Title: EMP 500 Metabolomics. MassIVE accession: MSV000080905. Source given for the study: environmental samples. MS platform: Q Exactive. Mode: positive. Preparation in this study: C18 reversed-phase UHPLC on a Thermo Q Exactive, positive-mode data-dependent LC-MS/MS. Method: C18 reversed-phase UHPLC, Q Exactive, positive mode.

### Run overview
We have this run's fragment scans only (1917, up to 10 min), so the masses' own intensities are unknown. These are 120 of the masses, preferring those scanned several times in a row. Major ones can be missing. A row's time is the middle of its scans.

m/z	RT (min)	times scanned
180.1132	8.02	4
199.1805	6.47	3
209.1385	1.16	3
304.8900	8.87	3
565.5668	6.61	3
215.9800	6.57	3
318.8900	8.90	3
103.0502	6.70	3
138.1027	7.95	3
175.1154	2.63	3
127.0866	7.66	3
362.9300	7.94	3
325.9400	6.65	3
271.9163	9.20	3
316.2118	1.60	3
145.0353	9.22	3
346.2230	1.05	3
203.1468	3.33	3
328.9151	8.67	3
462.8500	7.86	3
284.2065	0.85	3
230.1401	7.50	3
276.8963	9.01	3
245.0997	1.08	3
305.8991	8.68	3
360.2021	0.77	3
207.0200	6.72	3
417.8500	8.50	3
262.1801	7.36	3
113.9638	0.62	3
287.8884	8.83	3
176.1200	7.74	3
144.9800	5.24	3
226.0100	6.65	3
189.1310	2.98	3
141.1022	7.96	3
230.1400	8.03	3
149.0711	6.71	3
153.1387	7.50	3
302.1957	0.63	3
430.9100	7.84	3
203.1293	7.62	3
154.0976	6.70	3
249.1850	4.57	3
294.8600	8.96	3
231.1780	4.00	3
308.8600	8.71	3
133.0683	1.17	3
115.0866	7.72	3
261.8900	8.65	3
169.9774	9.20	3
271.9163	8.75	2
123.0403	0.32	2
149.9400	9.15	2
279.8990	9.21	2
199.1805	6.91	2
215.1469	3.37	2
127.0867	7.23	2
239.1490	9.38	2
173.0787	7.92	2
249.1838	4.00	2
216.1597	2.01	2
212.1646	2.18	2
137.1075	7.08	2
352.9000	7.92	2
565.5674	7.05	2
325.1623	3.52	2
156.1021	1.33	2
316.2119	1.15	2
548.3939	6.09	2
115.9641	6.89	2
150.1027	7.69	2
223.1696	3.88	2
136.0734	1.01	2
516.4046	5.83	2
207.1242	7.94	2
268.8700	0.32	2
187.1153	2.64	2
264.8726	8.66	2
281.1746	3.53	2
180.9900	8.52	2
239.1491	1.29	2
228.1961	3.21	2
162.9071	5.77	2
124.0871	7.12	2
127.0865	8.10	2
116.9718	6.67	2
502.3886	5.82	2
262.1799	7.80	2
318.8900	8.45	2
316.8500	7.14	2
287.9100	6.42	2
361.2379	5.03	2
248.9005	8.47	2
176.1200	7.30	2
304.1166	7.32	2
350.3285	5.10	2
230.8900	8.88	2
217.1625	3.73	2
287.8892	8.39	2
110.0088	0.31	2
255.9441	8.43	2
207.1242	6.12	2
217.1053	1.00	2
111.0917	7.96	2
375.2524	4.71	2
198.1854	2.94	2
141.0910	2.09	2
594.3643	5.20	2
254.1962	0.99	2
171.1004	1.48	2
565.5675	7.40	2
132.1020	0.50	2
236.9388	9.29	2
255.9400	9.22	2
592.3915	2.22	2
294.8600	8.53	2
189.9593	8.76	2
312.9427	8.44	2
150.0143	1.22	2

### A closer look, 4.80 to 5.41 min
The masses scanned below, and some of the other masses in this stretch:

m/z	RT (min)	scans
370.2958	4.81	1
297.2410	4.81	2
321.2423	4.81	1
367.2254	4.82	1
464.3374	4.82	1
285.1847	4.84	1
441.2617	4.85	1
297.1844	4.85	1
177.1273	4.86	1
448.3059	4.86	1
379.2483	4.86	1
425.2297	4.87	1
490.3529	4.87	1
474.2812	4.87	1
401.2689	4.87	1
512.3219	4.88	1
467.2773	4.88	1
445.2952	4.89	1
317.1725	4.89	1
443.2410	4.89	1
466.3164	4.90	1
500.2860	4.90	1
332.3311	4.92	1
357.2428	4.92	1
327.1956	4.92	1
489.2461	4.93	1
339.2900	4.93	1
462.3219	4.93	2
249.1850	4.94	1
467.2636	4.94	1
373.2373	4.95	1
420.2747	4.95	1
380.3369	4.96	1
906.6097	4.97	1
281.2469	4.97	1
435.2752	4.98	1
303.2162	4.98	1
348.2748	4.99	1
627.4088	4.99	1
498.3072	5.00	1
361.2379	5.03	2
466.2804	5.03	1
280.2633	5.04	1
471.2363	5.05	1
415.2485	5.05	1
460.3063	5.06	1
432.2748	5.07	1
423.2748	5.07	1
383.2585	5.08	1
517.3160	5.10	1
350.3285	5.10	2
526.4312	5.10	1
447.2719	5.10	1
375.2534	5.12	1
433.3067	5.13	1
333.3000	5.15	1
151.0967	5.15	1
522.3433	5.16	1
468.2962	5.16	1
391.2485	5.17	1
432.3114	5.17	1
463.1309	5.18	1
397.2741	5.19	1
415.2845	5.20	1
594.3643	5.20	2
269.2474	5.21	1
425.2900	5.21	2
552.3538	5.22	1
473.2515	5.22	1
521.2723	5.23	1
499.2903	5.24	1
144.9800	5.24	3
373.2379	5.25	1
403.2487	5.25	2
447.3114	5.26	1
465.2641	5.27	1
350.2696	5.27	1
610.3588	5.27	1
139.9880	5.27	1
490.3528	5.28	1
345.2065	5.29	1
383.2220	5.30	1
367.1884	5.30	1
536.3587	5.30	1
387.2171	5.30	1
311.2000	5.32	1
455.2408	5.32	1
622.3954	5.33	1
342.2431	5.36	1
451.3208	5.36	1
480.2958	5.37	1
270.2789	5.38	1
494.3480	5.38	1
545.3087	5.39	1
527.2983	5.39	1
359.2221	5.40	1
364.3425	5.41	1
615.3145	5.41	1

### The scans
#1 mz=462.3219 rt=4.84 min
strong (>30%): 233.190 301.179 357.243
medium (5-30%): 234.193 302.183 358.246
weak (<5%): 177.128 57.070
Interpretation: Best ion formula, uncertain: C27H44NO5+. Estimated probability 0.61.
Peaks: 177.128 = C12H17O+ | 233.190 = C16H25O+ | 301.179 = C19H25O3+ | 357.243 = C23H33O3+

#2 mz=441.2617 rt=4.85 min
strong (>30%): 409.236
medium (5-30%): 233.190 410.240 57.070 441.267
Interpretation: Best ion formula, uncertain: C25H38NaO5+. Estimated probability 0.69.
Peaks: 57.070 = C4H9+ | 233.190 = C16H25O+ | 409.236 = C24H34NaO4+

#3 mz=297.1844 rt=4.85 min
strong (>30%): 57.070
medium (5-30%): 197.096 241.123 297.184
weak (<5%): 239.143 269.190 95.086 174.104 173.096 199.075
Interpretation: Best ion formula, uncertain: C20H25O2+. Estimated probability 0.72.
Peaks: 57.070 = C4H9+ | 197.096 = C14H13O+ | 239.143 = C17H19O+ | 241.123 = C16H17O2+ | 297.184 = C20H25O2+ precursor

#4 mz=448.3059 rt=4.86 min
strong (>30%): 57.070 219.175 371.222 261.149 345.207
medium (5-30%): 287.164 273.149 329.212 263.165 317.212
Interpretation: C26H42NO5+; most likely C26H38O5 as [M+NH4]+. No structure assigned. Estimated probability 0.83.
Peaks: 57.070 = C4H9+ | 219.175 = C15H23O+ | 261.149 = C16H21O3+ | 263.165 = C16H23O3+ | 273.149 = C17H21O3+ | 287.164 = C18H23O3+ | 317.212 = C20H29O3+ | 329.212 = C21H29O3+ | 345.207 = C21H29O4+ | 371.222 = C23H31O4+

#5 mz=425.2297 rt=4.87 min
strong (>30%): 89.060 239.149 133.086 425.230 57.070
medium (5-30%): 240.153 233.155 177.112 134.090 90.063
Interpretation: Best ion formula, uncertain: C24H34NaO5+. This scan alone may not settle the call. Estimated probability 0.72.
Peaks: 57.070 = C4H9+ | 233.155 = C15H21O2+ | 425.230 = C24H34NaO5+ precursor

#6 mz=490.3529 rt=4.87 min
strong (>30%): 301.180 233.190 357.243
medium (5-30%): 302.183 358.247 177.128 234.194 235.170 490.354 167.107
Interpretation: C29H48NO5+; most likely C29H44O5 as [M+NH4]+. No structure assigned. This scan alone may not settle the call. Estimated probability 0.78.
Peaks: 167.107 = C10H15O2+ | 177.128 = C12H17O+ | 233.190 = C16H25O+ | 235.170 = C15H23O2+ | 301.180 = C19H25O3+ | 357.243 = C23H33O3+ | 490.354 = C29H48NO5+ precursor

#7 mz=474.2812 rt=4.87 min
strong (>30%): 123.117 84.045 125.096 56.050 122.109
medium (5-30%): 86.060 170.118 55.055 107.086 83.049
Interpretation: C22H40N3O8+; most likely C22H36N2O8 as [M+NH4]+. No structure assigned. Another ion of the same compound would help confirm this. Estimated probability 0.83.
Peaks: 55.055 = C4H7+ | 56.050 = C3H6N+ | 83.049 = C5H7O+ | 84.045 = C4H6NO+ | 86.060 = C4H8NO+ | 107.086 = C8H11+ | 123.117 = C9H15+ | 125.096 = C8H13O+ | 170.118 = C9H16NO2+

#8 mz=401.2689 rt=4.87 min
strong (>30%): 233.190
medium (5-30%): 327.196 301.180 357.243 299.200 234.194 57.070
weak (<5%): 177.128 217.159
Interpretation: C25H37O4+; most likely C25H36O4 as [M+H]+. No structure assigned. Estimated probability 0.87.
Peaks: 57.070 = C4H9+ | 233.190 = C16H25O+ | 299.200 = C20H27O2+ | 301.180 = C19H25O3+ | 327.196 = C21H27O3+ | 357.243 = C23H33O3+

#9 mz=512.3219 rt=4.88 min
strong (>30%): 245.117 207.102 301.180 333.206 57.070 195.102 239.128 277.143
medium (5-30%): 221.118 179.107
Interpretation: C27H46NO8+; most likely C27H42O8 as [M+NH4]+. No structure assigned. Estimated probability 0.97.
Peaks: 57.070 = C4H9+ | 179.107 = C11H15O2+ | 195.102 = C11H15O3+ | 207.102 = C12H15O3+ | 221.118 = C13H17O3+ | 239.128 = C13H19O4+ | 245.117 = C15H17O3+ | 277.143 = C16H21O4+ | 333.206 = C20H29O4+

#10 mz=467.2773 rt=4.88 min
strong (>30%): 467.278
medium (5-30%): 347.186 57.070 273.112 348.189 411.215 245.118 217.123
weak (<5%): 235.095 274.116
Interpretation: Precursor loses C4H8 to 411.215. Fragments with one fitting formula: 57.070 C4H9+. Formula candidates: C27H40NaO5+, score 0.11. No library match.

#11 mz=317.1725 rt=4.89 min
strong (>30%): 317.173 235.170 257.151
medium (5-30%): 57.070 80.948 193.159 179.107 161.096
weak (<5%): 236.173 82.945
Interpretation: C17H26NaO4+; most likely C17H26O4 as [M+Na]+. No structure assigned. Estimated probability 0.98.
Peaks: 57.070 = C4H9+ | 161.096 = C11H13O+ | 179.107 = C11H15O2+ | 193.159 = C13H21O+ | 235.170 = C15H23O2+ | 257.151 = C15H22NaO2+ | 317.173 = C17H26NaO4+ precursor

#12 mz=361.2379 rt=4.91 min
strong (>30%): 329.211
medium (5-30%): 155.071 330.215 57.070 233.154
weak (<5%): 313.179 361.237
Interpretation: C22H33O4+; most likely C22H32O4 as [M+H]+. No structure assigned. Estimated probability 0.98.
Peaks: 57.070 = C4H9+ | 155.071 = C8H11O3+ | 233.154 = C15H21O2+ | 329.211 = C21H29O3+ | 361.237 = C22H33O4+ precursor

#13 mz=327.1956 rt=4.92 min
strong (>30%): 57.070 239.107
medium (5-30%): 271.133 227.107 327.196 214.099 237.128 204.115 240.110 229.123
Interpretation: Composition C21H27O3+; not identified further. Estimated probability 1.00.
Peaks: 57.070 = C4H9+ | 214.099 = C14H14O2+• | 227.107 = C15H15O2+ | 229.123 = C15H17O2+ | 237.128 = C17H17O+ | 239.107 = C16H15O2+ | 271.133 = C17H19O3+ | 327.196 = C21H27O3+ precursor

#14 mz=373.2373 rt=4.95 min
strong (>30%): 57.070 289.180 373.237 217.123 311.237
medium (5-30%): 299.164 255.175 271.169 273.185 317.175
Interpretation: Composition C23H33O4+; not identified further. Estimated probability 0.97. Class: Benzene and substituted derivatives.
Peaks: 57.070 = C4H9+ | 217.123 = C14H17O2+ | 255.175 = C18H23O+ | 271.169 = C18H23O2+ | 273.185 = C18H25O2+ | 289.180 = C18H25O3+ | 299.164 = C19H23O3+ | 311.237 = C22H31O+ | 317.175 = C19H25O4+ | 373.237 = C23H33O4+ precursor

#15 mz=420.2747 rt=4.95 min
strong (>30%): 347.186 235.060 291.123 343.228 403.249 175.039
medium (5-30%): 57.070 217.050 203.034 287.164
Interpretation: C24H38NO5+; most likely C24H34O5 as [M+NH4]+. No structure assigned. Estimated probability 0.99.
Peaks: 57.070 = C4H9+ | 175.039 = C10H7O3+ | 203.034 = C11H7O4+ | 217.050 = C12H9O4+ | 235.060 = C12H11O5+ | 287.164 = C18H23O3+ | 291.123 = C16H19O5+ | 343.228 = C22H31O3+ | 347.186 = C20H27O5+ | 403.249 = C24H35O5+

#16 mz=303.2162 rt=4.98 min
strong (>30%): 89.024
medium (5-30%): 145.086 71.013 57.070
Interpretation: Tentatively dibutyl 2-butoxybutanedioate, CCCCOC(=O)CC(OCCCC)C(=O)OCCCC (C16H30O5, [M+H]+). Estimated probability 0.60.
Peaks: 57.070 = C4H9+ | 71.013 = C3H3O2+ | 89.024 = C3H5O3+ | 145.086 = C7H13O3+
Chance of each structure for C16H30O5 [M+H]+: dibutyl 2-butoxybutanedioate, CCCCOC(=O)CC(OCCCC)C(=O)OCCCC, p=0.60 | bis(2-methylpropyl) 2-(2-methylpropoxy)butanedioate, CC(C)COC(=O)CC(OCC(C)C)C(=O)OCC(C)C, p=0.09 | not listed, p=0.31

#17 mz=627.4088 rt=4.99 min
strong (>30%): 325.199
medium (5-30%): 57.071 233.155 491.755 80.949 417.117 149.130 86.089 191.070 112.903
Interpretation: Elutes with scan 16, and together they fit one molecule, C16H30O5, as [M+H]+ there and [2M+Na]+ here. So this ion is probably C32H60NaO10+.
Peaks: 57.071 = C4H9+ | 191.070 = C11H11O3+ | 233.155 = C15H21O2+ | 325.199 = C16H30NaO5+

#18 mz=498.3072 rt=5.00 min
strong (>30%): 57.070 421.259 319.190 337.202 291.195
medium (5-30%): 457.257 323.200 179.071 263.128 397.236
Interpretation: C26H44NO8+; most likely C26H40O8 as [M+NH4]+. No structure assigned. Estimated probability 0.99.
Peaks: 57.070 = C4H9+ | 179.071 = C10H11O3+ | 263.128 = C15H19O4+ | 291.195 = C18H27O3+ | 319.190 = C19H27O4+ | 337.202 = C19H29O5+ | 397.236 = C25H33O4+ | 421.259 = C24H37O6+

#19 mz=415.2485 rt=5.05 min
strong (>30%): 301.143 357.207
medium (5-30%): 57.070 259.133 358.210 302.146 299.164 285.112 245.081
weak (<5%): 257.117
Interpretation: Best ion formula, uncertain: C25H35O5+. Estimated probability 0.52.
Peaks: 57.070 = C4H9+ | 245.081 = C14H13O4+ | 257.117 = C16H17O3+ | 259.133 = C16H19O3+ | 285.112 = C17H17O4+ | 299.164 = C19H23O3+ | 301.143 = C18H21O4+ | 357.207 = C22H29O4+

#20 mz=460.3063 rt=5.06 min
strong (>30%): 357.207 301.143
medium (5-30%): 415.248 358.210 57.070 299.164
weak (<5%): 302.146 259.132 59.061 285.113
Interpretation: C27H42NO5+; most likely C27H38O5 as [M+NH4]+. No structure assigned. Estimated probability 0.84.
Peaks: 57.070 = C4H9+ | 299.164 = C19H23O3+ | 301.143 = C18H21O4+ | 357.207 = C22H29O4+ | 415.248 = C25H35O5+

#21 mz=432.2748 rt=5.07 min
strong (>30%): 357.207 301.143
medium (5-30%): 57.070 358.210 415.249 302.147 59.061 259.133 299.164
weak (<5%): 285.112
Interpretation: C25H38NO5+; most likely C25H34O5 as [M+NH4]+. No structure assigned. Estimated probability 0.97. Class: Benzene and substituted derivatives.
Peaks: 57.070 = C4H9+ | 259.133 = C16H19O3+ | 299.164 = C19H23O3+ | 301.143 = C18H21O4+ | 357.207 = C22H29O4+ | 415.249 = C25H35O5+

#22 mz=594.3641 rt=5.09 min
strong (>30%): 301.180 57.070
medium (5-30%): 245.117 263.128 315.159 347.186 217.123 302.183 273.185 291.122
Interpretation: C32H52NO9+; most likely C32H48O9 as [M+NH4]+. No structure assigned. Estimated probability 0.94.
Peaks: 57.070 = C4H9+ | 217.123 = C14H17O2+ | 245.117 = C15H17O3+ | 263.128 = C15H19O4+ | 273.185 = C18H25O2+ | 291.122 = C16H19O5+ | 301.180 = C19H25O3+ | 315.159 = C19H23O4+ | 347.186 = C20H27O5+

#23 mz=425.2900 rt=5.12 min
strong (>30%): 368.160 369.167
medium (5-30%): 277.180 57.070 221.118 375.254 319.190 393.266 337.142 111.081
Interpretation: C24H41O6+; most likely C24H40O6 as [M+H]+. No structure assigned. Much of the strong signal is not assigned to this ion.

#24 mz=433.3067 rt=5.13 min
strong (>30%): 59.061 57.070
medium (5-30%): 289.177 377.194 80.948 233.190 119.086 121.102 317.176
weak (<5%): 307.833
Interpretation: Fragments with one fitting formula: 119.086 C9H11+, 59.061 C2H7N2+, 57.070 C4H9+. Formula candidates: C25H41N2O4+, score 0.19. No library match.

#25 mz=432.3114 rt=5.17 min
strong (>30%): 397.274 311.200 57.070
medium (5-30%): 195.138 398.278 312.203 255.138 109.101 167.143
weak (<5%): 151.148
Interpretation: C26H42NO4+; most likely C26H38O4 as [M+NH4]+. No structure assigned. Estimated probability 0.99.
Peaks: 57.070 = C4H9+ | 109.101 = C8H13+ | 151.148 = C11H19+ | 167.143 = C11H19O+ | 195.138 = C12H19O2+ | 397.274 = C26H37O3+

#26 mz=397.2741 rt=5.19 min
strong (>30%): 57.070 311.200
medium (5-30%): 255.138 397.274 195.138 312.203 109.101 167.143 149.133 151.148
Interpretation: Elutes with scan 25, and the two masses fit one molecule, C26H38O4, as [M+NH4]+ there and [M+H-H2O]+ here. So this ion is probably C26H37O3+.
Peaks: 57.070 = C4H9+ | 109.101 = C8H13+ | 149.133 = C11H17+ | 151.148 = C11H19+ | 167.143 = C11H19O+ | 195.138 = C12H19O2+ | 255.138 = C17H19O2+ | 311.200 = C21H27O2+ | 397.274 = C26H37O3+ precursor

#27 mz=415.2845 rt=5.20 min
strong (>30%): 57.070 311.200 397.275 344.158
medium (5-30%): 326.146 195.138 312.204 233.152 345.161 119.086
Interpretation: Appears at about the same time as scan 25, and the two masses fit one molecule, C26H38O4, as [M+NH4]+ there and [M+H]+ here. So this ion is probably C26H39O4+.
Peaks: 57.070 = C4H9+ | 119.086 = C9H11+ | 195.138 = C12H19O2+ | 311.200 = C21H27O2+ | 397.275 = C26H37O3+

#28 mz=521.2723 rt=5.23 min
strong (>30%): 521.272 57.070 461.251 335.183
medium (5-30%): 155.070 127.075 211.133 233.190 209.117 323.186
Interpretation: C26H42NaO9+; most likely C26H42O9 as [M+Na]+. No structure assigned. Estimated probability 1.00.
Peaks: 57.070 = C4H9+ | 127.075 = C7H11O2+ | 155.070 = C8H11O3+ | 209.117 = C12H17O3+ | 211.133 = C12H19O3+ | 233.190 = C16H25O+ | 323.186 = C18H27O5+ | 335.183 = C17H28NaO5+ | 461.251 = C24H38NaO7+ | 521.272 = C26H42NaO9+ precursor

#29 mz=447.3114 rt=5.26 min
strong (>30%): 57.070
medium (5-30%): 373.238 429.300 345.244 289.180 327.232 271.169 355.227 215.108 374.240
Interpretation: Composition C27H43O5+; not identified further. This scan alone may not settle the call. Estimated probability 0.92.
Peaks: 57.070 = C4H9+ | 215.108 = C14H15O2+ | 271.169 = C18H23O2+ | 289.180 = C18H25O3+ | 327.232 = C22H31O2+ | 345.244 = C22H33O3+ | 373.238 = C23H33O4+ | 429.300 = C27H41O4+

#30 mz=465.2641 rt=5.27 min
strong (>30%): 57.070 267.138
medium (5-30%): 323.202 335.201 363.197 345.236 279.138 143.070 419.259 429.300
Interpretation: Best ion formula, uncertain: C29H37O5+. Estimated probability 0.79.
Peaks: 57.070 = C4H9+ | 143.070 = C7H11O3+ | 267.138 = C18H19O2+ | 279.138 = C19H19O2+ | 323.202 = C22H27O2+ | 335.201 = C23H27O2+ | 363.197 = C24H27O3+ | 419.259 = C28H35O3+
Chance of each structure for C29H40O7 [M+H-2H2O]+: CC1(C)OC2CC3C4CCC5=CC(=O)C=CC5(C)C4C(O)CC3(C)C2(C(=O)COC(=O)C(C)(C)C)O1, p=0.10 | not listed, p=0.90

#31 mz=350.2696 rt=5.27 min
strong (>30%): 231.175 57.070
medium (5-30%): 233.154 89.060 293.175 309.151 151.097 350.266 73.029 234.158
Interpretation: C21H36NO3+; most likely C21H32O3 as [M+NH4]+. No structure assigned. Estimated probability 0.92.
Peaks: 57.070 = C4H9+ | 73.029 = C3H5O2+ | 231.175 = C16H23O+ | 233.154 = C15H21O2+ | 350.266 = C21H36NO3+ precursor

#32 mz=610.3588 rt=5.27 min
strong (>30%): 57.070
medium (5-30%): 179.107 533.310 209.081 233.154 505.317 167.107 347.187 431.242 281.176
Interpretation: C32H52NO10+; most likely C32H48O10 as [M+NH4]+. No structure assigned. This scan alone may not settle the call. Estimated probability 0.78.
Peaks: 57.070 = C4H9+ | 167.107 = C10H15O2+ | 179.107 = C11H15O2+ | 209.081 = C11H13O4+ | 233.154 = C15H21O2+ | 281.176 = C16H25O4+ | 347.187 = C20H27O5+ | 431.242 = C25H35O6+ | 505.317 = C29H45O7+ | 533.310 = C30H45O8+

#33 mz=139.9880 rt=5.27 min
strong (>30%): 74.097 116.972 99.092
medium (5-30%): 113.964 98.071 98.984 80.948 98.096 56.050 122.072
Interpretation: Likely inorganic or metal-containing ion. This scan alone may not settle the call. Estimated probability 0.78.

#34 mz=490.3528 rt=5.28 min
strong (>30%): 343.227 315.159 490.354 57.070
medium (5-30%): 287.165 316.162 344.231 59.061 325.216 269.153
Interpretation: Best ion formula, uncertain: C29H48NO5+. Estimated probability 0.50.
Peaks: 57.070 = C4H9+ | 269.153 = C18H21O2+ | 287.165 = C18H23O3+ | 343.227 = C22H31O3+ | 490.354 = C29H48NO5+ precursor

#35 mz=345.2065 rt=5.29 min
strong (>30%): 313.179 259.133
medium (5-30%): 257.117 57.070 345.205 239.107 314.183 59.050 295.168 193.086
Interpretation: Composition C21H29O4+; not identified further. Estimated probability 0.99.
Peaks: 57.070 = C4H9+ | 59.050 = C3H7O+ | 193.086 = C11H13O3+ | 257.117 = C16H17O3+ | 259.133 = C16H19O3+ | 295.168 = C20H23O2+ | 313.179 = C20H25O3+ | 345.205 = C21H29O4+ precursor

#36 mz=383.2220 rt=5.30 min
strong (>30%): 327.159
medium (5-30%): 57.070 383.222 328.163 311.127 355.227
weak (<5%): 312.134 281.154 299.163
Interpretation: Best ion formula, uncertain: C24H31O4+. Estimated probability 0.69.
Peaks: 57.070 = C4H9+ | 311.127 = C19H19O4+ | 327.159 = C20H23O4+ | 355.227 = C23H31O3+ | 383.222 = C24H31O4+ precursor

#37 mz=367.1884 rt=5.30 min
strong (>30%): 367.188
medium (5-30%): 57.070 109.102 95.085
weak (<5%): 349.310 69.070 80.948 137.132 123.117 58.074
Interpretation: Best ion formula, uncertain: C21H28NaO4+. Estimated probability 0.81.
Peaks: 57.070 = C4H9+ | 69.070 = C5H9+ | 95.085 = C7H11+ | 109.102 = C8H13+ | 123.117 = C9H15+ | 137.132 = C10H17+ | 367.188 = C21H28NaO4+ precursor

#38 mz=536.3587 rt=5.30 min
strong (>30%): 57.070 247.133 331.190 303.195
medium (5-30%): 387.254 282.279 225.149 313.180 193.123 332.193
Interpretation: C30H50NO7+; most likely C30H46O7 as [M+NH4]+. No structure assigned. Estimated probability 0.84.
Peaks: 57.070 = C4H9+ | 193.123 = C12H17O2+ | 225.149 = C13H21O3+ | 247.133 = C15H19O3+ | 282.279 = C18H36NO+ | 303.195 = C19H27O3+ | 331.190 = C20H27O4+ | 387.254 = C24H35O4+

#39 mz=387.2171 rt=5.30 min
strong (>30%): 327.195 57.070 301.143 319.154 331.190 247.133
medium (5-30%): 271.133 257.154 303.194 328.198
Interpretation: C23H31O5+; most likely C23H30O5 as [M+H]+. No structure assigned. Estimated probability 0.95.
Peaks: 57.070 = C4H9+ | 247.133 = C15H19O3+ | 257.154 = C17H21O2+ | 271.133 = C17H19O3+ | 301.143 = C18H21O4+ | 303.194 = C19H27O3+ | 319.154 = C18H23O5+ | 327.195 = C21H27O3+ | 331.190 = C20H27O4+

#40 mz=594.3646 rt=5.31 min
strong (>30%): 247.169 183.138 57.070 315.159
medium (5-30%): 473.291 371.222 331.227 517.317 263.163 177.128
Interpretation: C32H52NO9+; most likely C32H48O9 as [M+NH4]+. No structure assigned. Estimated probability 0.87.
Peaks: 57.070 = C4H9+ | 177.128 = C12H17O+ | 183.138 = C11H19O2+ | 247.169 = C16H23O2+ | 263.163 = C16H23O3+ | 315.159 = C19H23O4+ | 331.227 = C21H31O3+ | 371.222 = C23H31O4+ | 473.291 = C28H41O6+ | 517.317 = C30H45O7+

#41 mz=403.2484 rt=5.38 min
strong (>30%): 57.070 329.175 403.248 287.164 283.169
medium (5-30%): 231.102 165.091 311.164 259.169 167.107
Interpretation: Composition C24H35O5+; not identified further. Estimated probability 1.00.
Peaks: 57.070 = C4H9+ | 165.091 = C10H13O2+ | 167.107 = C10H15O2+ | 231.102 = C14H15O3+ | 259.169 = C17H23O2+ | 283.169 = C19H23O2+ | 287.164 = C18H23O3+ | 329.175 = C20H25O4+ | 403.248 = C24H35O5+ precursor

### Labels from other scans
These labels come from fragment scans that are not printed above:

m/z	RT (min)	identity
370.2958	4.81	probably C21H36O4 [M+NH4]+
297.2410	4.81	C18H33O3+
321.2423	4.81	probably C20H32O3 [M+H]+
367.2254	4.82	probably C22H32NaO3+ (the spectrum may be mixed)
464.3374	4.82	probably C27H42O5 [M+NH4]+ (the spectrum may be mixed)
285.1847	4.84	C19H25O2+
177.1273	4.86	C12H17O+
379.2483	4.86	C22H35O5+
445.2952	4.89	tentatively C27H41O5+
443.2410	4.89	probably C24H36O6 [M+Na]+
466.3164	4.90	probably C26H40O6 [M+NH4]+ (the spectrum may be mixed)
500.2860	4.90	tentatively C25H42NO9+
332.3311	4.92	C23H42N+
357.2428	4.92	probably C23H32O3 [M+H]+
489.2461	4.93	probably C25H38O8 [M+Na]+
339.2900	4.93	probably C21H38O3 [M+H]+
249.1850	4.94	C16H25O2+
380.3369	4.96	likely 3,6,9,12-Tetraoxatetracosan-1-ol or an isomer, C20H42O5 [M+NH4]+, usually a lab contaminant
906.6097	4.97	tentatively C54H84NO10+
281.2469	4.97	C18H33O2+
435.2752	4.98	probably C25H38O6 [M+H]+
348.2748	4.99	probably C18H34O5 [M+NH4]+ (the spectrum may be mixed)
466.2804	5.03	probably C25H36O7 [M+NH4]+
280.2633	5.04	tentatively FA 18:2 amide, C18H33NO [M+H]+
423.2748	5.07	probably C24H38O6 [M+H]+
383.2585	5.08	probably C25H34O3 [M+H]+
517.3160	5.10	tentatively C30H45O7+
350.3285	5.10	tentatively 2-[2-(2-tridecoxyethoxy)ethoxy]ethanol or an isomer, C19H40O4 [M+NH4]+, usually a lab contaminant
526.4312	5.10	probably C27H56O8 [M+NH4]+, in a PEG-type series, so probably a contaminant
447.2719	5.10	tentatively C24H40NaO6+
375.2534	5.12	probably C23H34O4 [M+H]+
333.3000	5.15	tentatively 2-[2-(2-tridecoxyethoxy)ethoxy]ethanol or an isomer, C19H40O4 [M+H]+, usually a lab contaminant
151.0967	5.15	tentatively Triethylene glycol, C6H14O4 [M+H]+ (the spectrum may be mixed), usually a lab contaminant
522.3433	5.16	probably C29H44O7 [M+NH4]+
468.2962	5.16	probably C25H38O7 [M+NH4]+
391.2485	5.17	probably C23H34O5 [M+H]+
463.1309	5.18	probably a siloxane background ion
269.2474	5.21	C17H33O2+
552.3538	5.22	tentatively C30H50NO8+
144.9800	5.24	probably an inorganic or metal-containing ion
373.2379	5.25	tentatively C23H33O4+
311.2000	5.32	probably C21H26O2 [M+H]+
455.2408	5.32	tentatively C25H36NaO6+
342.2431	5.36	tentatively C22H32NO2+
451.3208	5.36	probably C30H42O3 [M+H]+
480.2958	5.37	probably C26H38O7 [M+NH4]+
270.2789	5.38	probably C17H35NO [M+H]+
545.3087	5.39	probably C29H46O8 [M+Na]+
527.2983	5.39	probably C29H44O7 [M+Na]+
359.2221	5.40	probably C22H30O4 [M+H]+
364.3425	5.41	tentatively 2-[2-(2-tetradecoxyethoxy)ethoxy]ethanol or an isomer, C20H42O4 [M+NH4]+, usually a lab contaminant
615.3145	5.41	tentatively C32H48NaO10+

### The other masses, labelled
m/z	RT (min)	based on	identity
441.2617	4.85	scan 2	tentatively C25H38NaO5+
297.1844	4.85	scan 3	tentatively C20H25O2+
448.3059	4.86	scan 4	probably C26H38O5 [M+NH4]+
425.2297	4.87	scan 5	tentatively C24H34NaO5+
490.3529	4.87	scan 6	probably C29H44O5 [M+NH4]+
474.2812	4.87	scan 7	probably C22H36N2O8 [M+NH4]+
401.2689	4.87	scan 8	probably C25H36O4 [M+H]+
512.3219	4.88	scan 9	probably C27H42O8 [M+NH4]+
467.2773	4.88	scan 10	unlabelled
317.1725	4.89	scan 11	probably C17H26O4 [M+Na]+
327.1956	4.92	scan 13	C21H27O3+
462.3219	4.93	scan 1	tentatively C27H44NO5+
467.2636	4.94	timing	probably [M+H]+ of the molecule that gives 489.2461 (C25H38O8)
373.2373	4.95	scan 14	C23H33O4+
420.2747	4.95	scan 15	probably C24H34O5 [M+NH4]+
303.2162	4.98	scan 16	tentatively dibutyl 2-butoxybutanedioate, C16H30O5 [M+H]+, usually a lab contaminant
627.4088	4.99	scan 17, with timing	probably [2M+Na]+ of the molecule that gives 303.2162 (tentatively dibutyl 2-butoxybutanedioate), usually a lab contaminant
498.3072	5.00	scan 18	probably C26H40O8 [M+NH4]+
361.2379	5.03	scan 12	probably C22H32O4 [M+H]+
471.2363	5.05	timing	probably [M+Na]+ of the molecule that gives 466.2804 (C25H36O7)
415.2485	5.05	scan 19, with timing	probably [M+H]+ of the molecule that gives 432.2748 (C25H34O5)
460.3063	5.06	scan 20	probably C27H38O5 [M+NH4]+
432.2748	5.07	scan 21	probably C25H34O5 [M+NH4]+
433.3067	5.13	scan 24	unlabelled
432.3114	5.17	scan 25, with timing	probably [M+NH4]+ of the molecule that gives 415.2845 (C26H38O4)
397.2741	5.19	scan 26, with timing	probably [M+H-H2O]+ of the molecule that gives 415.2845 (C26H38O4)
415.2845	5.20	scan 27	probably C26H38O4 [M+H]+
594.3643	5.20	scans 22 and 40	probably C32H48O9 [M+NH4]+
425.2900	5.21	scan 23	probably C24H40O6 [M+H]+ (the spectrum may be mixed)
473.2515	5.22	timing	probably [M+Na]+ of the molecule that gives 468.2962 (C25H38O7)
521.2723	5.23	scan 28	probably C26H42O9 [M+Na]+
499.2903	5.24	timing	probably [M+H]+ of the molecule that gives 521.2723 (C26H42O9)
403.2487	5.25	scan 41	C24H35O5+
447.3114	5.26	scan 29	probably C27H43O5+
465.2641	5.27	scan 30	tentatively C29H37O5+
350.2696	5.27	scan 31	probably C21H32O3 [M+NH4]+
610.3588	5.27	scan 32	probably C32H48O10 [M+NH4]+
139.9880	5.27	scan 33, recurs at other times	probably an inorganic or metal-containing ion (perhaps background, or a peak's tail)
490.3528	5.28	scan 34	tentatively C29H48NO5+
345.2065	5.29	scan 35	C21H29O4+
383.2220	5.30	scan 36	tentatively C24H31O4+
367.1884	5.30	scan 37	tentatively C21H28NaO4+
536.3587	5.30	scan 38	probably C30H46O7 [M+NH4]+
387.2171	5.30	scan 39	probably C23H30O5 [M+H]+
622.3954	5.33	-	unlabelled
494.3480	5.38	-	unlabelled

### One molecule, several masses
- At 4.93 min, 2 masses probably come from one molecule, C25H38O8: 489.2461 [M+Na]+ and 467.2636 [M+H]+.
- At 4.98 min, 2 masses probably come from one molecule, tentatively dibutyl 2-butoxybutanedioate (C16H30O5), usually a lab contaminant: 303.2162 [M+H]+ and 627.4088 [2M+Na]+.
- At 5.03 min, 2 masses probably come from one molecule, C25H36O7: 466.2804 [M+NH4]+ and 471.2363 [M+Na]+.
- At 5.07 min, 2 masses probably come from one molecule, C25H34O5: 432.2748 [M+NH4]+ and 415.2485 [M+H]+.
- At 5.16 min, 2 masses probably come from one molecule, C25H38O7: 468.2962 [M+NH4]+ and 473.2515 [M+Na]+.
- At 5.20 min, 3 masses probably come from one molecule, C26H38O4: 415.2845 [M+H]+, 432.3114 [M+NH4]+ and 397.2741 [M+H-H2O]+.
- At 5.23 min, 2 masses probably come from one molecule, C26H42O9: 521.2723 [M+Na]+ and 499.2903 [M+H]+.